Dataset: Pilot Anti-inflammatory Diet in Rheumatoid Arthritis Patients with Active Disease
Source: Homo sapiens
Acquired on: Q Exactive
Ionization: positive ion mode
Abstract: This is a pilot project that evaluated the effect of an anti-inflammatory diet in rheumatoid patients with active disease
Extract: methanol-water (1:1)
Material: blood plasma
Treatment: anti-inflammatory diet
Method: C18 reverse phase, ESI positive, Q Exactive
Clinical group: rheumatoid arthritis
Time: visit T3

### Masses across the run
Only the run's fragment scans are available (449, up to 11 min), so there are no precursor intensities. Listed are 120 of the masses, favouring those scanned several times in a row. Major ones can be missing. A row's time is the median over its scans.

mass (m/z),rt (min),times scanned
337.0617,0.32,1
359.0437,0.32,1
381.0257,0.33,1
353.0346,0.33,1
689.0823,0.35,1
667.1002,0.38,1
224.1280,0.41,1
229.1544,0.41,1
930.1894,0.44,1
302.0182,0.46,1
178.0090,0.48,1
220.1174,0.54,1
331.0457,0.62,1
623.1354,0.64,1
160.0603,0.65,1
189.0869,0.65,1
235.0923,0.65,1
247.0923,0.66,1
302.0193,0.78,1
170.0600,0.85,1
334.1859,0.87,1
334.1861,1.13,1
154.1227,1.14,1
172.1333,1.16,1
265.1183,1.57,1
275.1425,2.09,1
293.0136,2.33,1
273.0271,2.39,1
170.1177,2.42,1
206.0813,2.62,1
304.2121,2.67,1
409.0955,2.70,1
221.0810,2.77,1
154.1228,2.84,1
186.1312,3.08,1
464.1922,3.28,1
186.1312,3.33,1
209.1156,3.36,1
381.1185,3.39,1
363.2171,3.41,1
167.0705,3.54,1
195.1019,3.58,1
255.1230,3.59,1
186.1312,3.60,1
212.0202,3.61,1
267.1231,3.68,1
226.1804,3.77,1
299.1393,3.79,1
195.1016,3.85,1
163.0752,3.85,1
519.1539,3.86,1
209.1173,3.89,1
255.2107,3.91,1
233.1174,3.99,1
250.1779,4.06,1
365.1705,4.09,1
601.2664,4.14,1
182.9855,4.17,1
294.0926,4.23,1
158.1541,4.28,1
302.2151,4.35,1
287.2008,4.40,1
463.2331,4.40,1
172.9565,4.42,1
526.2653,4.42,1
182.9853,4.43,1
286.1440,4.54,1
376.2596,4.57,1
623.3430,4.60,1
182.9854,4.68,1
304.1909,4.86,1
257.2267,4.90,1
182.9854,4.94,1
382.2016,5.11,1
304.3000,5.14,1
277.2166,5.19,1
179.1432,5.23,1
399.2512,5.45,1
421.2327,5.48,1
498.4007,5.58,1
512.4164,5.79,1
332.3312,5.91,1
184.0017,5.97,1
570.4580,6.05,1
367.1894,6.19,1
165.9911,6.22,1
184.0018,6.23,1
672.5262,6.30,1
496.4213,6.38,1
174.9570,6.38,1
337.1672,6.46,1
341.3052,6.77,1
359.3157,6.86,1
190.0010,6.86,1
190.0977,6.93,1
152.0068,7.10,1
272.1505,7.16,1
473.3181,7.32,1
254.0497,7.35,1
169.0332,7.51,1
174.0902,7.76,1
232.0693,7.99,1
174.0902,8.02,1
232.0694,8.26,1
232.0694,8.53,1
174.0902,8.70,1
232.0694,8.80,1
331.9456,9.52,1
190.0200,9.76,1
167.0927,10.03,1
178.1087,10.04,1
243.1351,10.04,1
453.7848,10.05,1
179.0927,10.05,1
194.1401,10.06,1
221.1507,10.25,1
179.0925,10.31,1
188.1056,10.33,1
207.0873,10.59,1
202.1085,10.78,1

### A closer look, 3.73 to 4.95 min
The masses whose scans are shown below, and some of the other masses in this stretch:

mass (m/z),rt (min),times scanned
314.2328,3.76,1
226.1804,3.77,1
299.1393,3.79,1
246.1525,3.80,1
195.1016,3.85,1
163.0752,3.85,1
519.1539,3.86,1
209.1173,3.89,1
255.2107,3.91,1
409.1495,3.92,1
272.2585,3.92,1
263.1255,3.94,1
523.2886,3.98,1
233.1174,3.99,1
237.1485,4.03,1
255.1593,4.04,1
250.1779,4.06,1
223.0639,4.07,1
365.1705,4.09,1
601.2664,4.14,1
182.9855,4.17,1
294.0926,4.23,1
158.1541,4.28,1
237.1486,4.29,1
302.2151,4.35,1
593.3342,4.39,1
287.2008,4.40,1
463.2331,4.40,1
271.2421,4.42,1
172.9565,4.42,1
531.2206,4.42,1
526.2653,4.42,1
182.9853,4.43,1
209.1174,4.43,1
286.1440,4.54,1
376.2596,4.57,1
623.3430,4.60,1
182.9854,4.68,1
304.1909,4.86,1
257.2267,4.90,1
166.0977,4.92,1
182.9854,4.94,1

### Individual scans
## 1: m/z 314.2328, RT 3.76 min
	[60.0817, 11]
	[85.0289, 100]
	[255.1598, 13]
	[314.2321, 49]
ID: Composition C17H32NO4+; not identified further. Class: Fatty Acyls.
Fragment ions: m/z 314.2321 C17H32NO4+ precursor; m/z 255.1598 C14H23O4+ (C3H9N lost); m/z 85.0289 C4H5O2+; m/z 60.0817 C3H10N+

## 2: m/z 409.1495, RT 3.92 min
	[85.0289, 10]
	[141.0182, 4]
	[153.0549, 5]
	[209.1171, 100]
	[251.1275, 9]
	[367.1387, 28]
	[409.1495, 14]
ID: C20H25O9+ fits the precursor's mass; [M+H]+ of C20H24O9. Structure not assigned.
Fragment ions: m/z 409.1495 C20H25O9+ precursor; m/z 367.1387 C18H23O8+ (C2H2O lost); m/z 251.1275 C14H19O4+; m/z 209.1171 C12H17O3+; m/z 153.0549 C8H9O3+; m/z 141.0182 C6H5O4+; m/z 85.0289 C4H5O2+

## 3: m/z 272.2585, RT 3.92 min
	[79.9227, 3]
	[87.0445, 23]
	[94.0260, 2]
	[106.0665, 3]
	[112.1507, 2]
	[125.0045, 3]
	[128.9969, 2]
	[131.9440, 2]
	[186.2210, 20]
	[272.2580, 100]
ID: Ion C16H34NO2+, likely [M+H]+ of C16H33NO2; structure open.
Fragment ions: m/z 272.2580 C16H34NO2+ precursor; m/z 186.2210 C12H28N+ (C4H6O2 lost); m/z 87.0445 C4H7O2+
Structure candidates, most likely first: 13% 4-(dodecylamino)butanoic acid, CCCCCCCCCCCCNCCCC(=O)O as [M+H]+; 5% 3-carboxypropyl-decyl-dimethylazanium, CCCCCCCCCC[N+](C)(C)CCCC(=O)O as [M]+; 82% not listed

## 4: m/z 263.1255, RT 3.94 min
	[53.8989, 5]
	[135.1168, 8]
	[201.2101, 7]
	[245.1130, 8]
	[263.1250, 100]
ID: Tentative composition C13H20NaO4+. This ion alone may not settle the call.

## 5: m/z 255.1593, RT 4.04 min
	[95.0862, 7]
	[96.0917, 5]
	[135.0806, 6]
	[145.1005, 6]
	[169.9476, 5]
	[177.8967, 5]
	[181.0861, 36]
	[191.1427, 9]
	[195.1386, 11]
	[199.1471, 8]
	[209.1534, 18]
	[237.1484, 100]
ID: Ion C14H23O4+, likely [M+H]+ of C14H22O4; structure open.
Fragment ions: m/z 237.1484 C14H21O3+ (H2O lost); m/z 209.1534 C13H21O2+ (CH2O2 lost); m/z 195.1386 C12H19O2+ (C2H4O2 lost); m/z 191.1427 C13H19O+ (CH2O2 + H2O lost); m/z 181.0861 C10H13O3+ (C4H10O lost); m/z 145.1005 C11H13+; m/z 135.0806 C9H11O+; m/z 95.0862 C7H11+

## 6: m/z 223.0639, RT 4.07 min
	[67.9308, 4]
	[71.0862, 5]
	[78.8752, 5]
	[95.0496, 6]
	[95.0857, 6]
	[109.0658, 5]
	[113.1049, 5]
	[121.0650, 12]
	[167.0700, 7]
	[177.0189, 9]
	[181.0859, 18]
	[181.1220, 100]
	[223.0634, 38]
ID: Small ions: 121.0650 C8H9O+, 95.0857 C7H11+, 95.0496 C6H7O+.

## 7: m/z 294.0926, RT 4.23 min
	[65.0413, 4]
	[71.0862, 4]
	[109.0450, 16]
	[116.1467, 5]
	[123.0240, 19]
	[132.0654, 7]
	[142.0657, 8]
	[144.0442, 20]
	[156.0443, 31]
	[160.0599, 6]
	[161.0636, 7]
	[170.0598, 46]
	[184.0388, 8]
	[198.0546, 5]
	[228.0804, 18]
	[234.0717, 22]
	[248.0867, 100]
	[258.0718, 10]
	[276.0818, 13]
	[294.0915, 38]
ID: Ion C18H13FNO2+, likely [M+H]+ of C18H12FNO2; structure open.
Fragment ions: m/z 294.0915 C18H13FNO2+ precursor; m/z 276.0818 C18H11FNO+ (H2O lost); m/z 258.0718 C18H9FN+ (2 H2O lost); m/z 248.0867 C17H11FN+ (CH2O2 lost); m/z 234.0717 C16H9FN+ (C2H4O2 lost); m/z 228.0804 C17H10N+ (CH3FO2 lost); m/z 198.0546 C12H8NO2+ (C6H5F lost); m/z 184.0388 C11H6NO2+; m/z 170.0598 C11H8NO+; m/z 156.0443 C10H6NO+; m/z 144.0442 C9H6NO+; m/z 109.0450 C7H6F+
Structure candidates for C18H14FNO3 [M+H-H2O]+, most likely first: 11% Citalopram propionic acid, N#Cc1ccc2c(c1)COC2(CCC(=O)O)c1ccc(F)cc1; 89% not listed

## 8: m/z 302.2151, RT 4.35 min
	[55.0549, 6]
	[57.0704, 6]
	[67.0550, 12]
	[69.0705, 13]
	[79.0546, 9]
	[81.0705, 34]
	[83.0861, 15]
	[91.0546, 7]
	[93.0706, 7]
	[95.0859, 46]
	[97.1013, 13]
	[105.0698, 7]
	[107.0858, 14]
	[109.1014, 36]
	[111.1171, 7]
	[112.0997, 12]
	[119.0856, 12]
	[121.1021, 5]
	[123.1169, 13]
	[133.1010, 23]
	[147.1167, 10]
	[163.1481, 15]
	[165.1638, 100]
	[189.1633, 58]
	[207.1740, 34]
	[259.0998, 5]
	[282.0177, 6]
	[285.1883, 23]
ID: Tentative composition C16H32NO2S+.
Fragment ions: m/z 285.1883 C16H29O2S+ (NH3 lost); m/z 207.1740 C14H23O+; m/z 189.1633 C14H21+; m/z 165.1638 C12H21+; m/z 163.1481 C12H19+; m/z 147.1167 C11H15+; m/z 133.1010 C10H13+; m/z 123.1169 C9H15+; m/z 121.1021 C9H13+; m/z 119.0856 C9H11+; m/z 111.1171 C8H15+; m/z 109.1014 C8H13+; m/z 107.0858 C8H11+; m/z 105.0698 C8H9+; m/z 97.1013 C7H13+; m/z 95.0859 C7H11+; m/z 93.0706 C7H9+; m/z 91.0546 C7H7+; m/z 83.0861 C6H11+; m/z 81.0705 C6H9+; m/z 79.0546 C6H7+; m/z 69.0705 C5H9+; m/z 67.0550 C5H7+; m/z 57.0704 C4H9+; m/z 55.0549 C4H7+

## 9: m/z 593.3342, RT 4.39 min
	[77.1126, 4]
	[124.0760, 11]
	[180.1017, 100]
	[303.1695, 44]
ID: Composition C33H45N4O6+; not identified further. Class: Tetrapyrroles and derivatives.
Fragment ions: m/z 303.1695 C17H23N2O3+; m/z 180.1017 C10H14NO2+; m/z 124.0760 C7H10NO+

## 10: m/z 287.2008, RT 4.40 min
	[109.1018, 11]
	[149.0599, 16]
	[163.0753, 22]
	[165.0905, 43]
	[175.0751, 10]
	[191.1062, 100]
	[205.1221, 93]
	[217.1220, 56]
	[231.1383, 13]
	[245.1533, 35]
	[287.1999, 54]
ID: Composition C19H27O2+; not identified further. Class: Prenol lipids.
Fragment ions: m/z 287.1999 C19H27O2+ precursor; m/z 245.1533 C16H21O2+ (C3H6 lost); m/z 231.1383 C15H19O2+ (C4H8 lost); m/z 217.1220 C14H17O2+ (C5H10 lost); m/z 205.1221 C13H17O2+ (C6H10 lost); m/z 191.1062 C12H15O2+ (C7H12 lost); m/z 175.0751 C11H11O2+; m/z 165.0905 C10H13O2+; m/z 163.0753 C10H11O2+; m/z 149.0599 C9H9O2+; m/z 109.1018 C8H13+

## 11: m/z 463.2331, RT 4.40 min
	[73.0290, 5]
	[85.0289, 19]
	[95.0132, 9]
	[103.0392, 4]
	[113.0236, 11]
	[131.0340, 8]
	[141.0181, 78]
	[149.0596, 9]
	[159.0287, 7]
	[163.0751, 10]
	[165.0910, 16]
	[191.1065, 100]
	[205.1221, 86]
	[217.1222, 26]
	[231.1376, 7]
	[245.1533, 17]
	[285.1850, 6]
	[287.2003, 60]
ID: Composition C25H35O8+; not identified further.
Fragment ions: m/z 287.2003 C19H27O2+; m/z 285.1850 C19H25O2+; m/z 245.1533 C16H21O2+; m/z 231.1376 C15H19O2+; m/z 217.1222 C14H17O2+; m/z 205.1221 C13H17O2+; m/z 191.1065 C12H15O2+; m/z 165.0910 C10H13O2+; m/z 163.0751 C10H11O2+; m/z 159.0287 C6H7O5+; m/z 149.0596 C9H9O2+; m/z 141.0181 C6H5O4+; m/z 131.0340 C5H7O4+; m/z 113.0236 C5H5O3+; m/z 103.0392 C4H7O3+; m/z 95.0132 C5H3O2+; m/z 85.0289 C4H5O2+; m/z 73.0290 C3H5O2+

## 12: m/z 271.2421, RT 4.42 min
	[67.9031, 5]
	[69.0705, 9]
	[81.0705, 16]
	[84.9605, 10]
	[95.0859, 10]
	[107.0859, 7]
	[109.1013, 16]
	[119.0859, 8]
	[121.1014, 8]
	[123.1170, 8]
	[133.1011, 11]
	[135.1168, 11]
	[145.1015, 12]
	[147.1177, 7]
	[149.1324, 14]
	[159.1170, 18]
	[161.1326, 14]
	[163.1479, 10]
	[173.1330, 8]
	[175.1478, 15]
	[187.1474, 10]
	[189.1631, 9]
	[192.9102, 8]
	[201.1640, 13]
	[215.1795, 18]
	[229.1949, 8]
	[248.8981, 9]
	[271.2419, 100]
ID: Composition C20H31+; not identified further.
Fragment ions: m/z 271.2419 C20H31+ precursor; m/z 229.1949 C17H25+ (C3H6 lost); m/z 215.1795 C16H23+ (C4H8 lost); m/z 201.1640 C15H21+ (C5H10 lost); m/z 189.1631 C14H21+ (C6H10 lost); m/z 187.1474 C14H19+ (C6H12 lost); m/z 175.1478 C13H19+ (C7H12 lost); m/z 173.1330 C13H17+ (C7H14 lost); m/z 163.1479 C12H19+; m/z 161.1326 C12H17+; m/z 159.1170 C12H15+; m/z 149.1324 C11H17+; m/z 147.1177 C11H15+; m/z 145.1015 C11H13+; m/z 135.1168 C10H15+; m/z 133.1011 C10H13+; m/z 123.1170 C9H15+; m/z 121.1014 C9H13+; m/z 119.0859 C9H11+; m/z 109.1013 C8H13+; m/z 107.0859 C8H11+; m/z 95.0859 C7H11+; m/z 81.0705 C6H9+; m/z 69.0705 C5H9+

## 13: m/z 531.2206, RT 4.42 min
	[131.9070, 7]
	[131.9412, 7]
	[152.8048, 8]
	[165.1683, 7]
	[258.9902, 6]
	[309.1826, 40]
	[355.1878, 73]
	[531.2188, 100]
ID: Composition C26H36NaO10+; not identified further.
Fragment ions: m/z 531.2188 C26H36NaO10+ precursor; m/z 355.1878 C20H28NaO4+; m/z 309.1826 C19H26NaO2+

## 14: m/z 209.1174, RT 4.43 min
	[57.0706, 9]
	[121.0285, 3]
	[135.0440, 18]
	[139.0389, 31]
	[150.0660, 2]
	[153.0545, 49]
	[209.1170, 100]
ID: Composition C12H17O3+; not identified further.
Fragment ions: m/z 209.1170 C12H17O3+ precursor; m/z 153.0545 C8H9O3+ (C4H8 lost); m/z 139.0389 C7H7O3+ (C5H10 lost); m/z 135.0440 C8H7O2+ (C4H10O lost); m/z 121.0285 C7H5O2+ (C5H12O lost); m/z 57.0706 C4H9+

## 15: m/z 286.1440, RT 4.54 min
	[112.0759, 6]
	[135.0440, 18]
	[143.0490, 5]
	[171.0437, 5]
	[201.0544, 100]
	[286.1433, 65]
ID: Piperine, C17H19NO3, [M+H]+, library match (level 2). SMILES O=C(C=CC=Cc1ccc2c(c1)OCO2)N1CCCCC1. Belongs to Alkaloids and derivatives.
Fragment ions: m/z 286.1433 C17H20NO3+ precursor; m/z 201.0544 C12H9O3+ from *C(=O)C=CC=Cc1ccc2c(c1)OCO2; m/z 171.0437 C11H7O2+; m/z 143.0490 C10H7O+; m/z 135.0440 C8H7O2+; m/z 112.0759 C6H10NO+ from *C(=O)N1CCCCC1

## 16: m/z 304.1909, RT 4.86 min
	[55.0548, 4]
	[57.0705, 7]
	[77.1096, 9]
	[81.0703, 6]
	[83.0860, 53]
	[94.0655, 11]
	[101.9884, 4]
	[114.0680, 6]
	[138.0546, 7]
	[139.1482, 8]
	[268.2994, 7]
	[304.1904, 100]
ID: Composition C18H26NO3+; not identified further. Class: Benzene and substituted derivatives.
Fragment ions: m/z 304.1904 C18H26NO3+ precursor; m/z 139.1482 C10H19+; m/z 138.0546 C7H8NO2+; m/z 94.0655 C6H8N+; m/z 83.0860 C6H11+; m/z 81.0703 C6H9+; m/z 57.0705 C4H9+; m/z 55.0548 C4H7+

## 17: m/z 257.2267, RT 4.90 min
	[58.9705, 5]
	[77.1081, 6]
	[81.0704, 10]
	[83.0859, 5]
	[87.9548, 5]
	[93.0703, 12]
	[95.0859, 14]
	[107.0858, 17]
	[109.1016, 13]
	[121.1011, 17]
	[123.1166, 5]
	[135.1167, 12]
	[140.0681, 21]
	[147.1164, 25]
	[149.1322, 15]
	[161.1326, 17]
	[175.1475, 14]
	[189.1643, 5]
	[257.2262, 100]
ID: Composition C19H29+; not identified further.
Fragment ions: m/z 257.2262 C19H29+ precursor; m/z 189.1643 C14H21+ (C5H8 lost); m/z 175.1475 C13H19+ (C6H10 lost); m/z 161.1326 C12H17+ (C7H12 lost); m/z 149.1322 C11H17+; m/z 147.1164 C11H15+; m/z 135.1167 C10H15+; m/z 123.1166 C9H15+; m/z 121.1011 C9H13+; m/z 109.1016 C8H13+; m/z 107.0858 C8H11+; m/z 95.0859 C7H11+; m/z 93.0703 C7H9+; m/z 83.0859 C6H11+; m/z 81.0704 C6H9+

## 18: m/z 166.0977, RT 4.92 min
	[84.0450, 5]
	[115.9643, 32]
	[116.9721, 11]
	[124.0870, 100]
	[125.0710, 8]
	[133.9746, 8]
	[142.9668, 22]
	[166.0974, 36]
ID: Ion C8H12N3O+, likely [M+H]+ of C8H11N3O; structure open.
Fragment ions: m/z 166.0974 C8H12N3O+ precursor; m/z 125.0710 C6H9N2O+ (C2H3N lost); m/z 124.0870 C6H10N3+ (C2H2O lost); m/z 84.0450 C4H6NO+ (C4H6N2 lost)

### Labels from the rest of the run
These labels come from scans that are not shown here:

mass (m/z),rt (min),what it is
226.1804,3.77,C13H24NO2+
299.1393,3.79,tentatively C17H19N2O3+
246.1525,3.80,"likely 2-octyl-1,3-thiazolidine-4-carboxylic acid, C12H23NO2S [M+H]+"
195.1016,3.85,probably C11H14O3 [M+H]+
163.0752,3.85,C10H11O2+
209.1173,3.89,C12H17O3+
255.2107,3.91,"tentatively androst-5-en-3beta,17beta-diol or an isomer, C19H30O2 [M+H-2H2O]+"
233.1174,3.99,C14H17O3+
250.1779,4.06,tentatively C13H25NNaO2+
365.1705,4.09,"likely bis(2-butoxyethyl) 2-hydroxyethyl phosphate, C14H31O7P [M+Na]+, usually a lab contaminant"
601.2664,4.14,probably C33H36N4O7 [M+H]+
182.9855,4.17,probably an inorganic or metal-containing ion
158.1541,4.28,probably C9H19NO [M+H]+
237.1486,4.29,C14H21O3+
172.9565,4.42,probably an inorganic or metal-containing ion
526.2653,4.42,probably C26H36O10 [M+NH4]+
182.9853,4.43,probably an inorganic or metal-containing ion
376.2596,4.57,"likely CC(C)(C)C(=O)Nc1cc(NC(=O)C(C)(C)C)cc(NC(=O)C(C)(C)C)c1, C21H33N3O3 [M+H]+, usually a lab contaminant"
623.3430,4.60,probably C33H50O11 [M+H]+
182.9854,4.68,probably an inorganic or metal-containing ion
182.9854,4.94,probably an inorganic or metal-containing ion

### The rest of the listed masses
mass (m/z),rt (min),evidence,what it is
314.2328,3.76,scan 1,C17H32NO4+
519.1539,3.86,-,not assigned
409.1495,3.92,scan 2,probably C20H24O9 [M+H]+
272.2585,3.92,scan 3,probably C16H33NO2 [M+H]+
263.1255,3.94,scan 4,tentatively C13H20NaO4+
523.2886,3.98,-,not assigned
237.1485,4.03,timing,probably [M+H-H2O]+ of the molecule that gives 255.1593 (C14H22O4)
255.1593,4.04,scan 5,probably C14H22O4 [M+H]+
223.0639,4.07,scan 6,not assigned
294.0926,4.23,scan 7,probably C18H12FNO2 [M+H]+
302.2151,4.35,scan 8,tentatively C16H32NO2S+
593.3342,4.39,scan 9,C33H45N4O6+
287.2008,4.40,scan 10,C19H27O2+
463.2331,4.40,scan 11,C25H35O8+
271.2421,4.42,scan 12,C20H31+
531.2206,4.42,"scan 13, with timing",probably [M+Na]+ of the molecule that gives 526.2653 (C26H36O10)
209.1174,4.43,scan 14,C12H17O3+
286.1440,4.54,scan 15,"putatively Piperine, C17H19NO3 [M+H]+"
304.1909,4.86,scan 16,C18H26NO3+
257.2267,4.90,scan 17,C19H29+
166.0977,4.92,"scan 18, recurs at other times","probably C8H11N3O [M+H]+ (perhaps background, or a peak's tail)"

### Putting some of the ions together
- At 4.04 min, 2 masses probably come from one molecule, C14H22O4: 255.1593 [M+H]+ and 237.1485 [M+H-H2O]+.
- At 4.42 min, 2 masses probably come from one molecule, C26H36O10: 526.2653 [M+NH4]+ and 531.2206 [M+Na]+.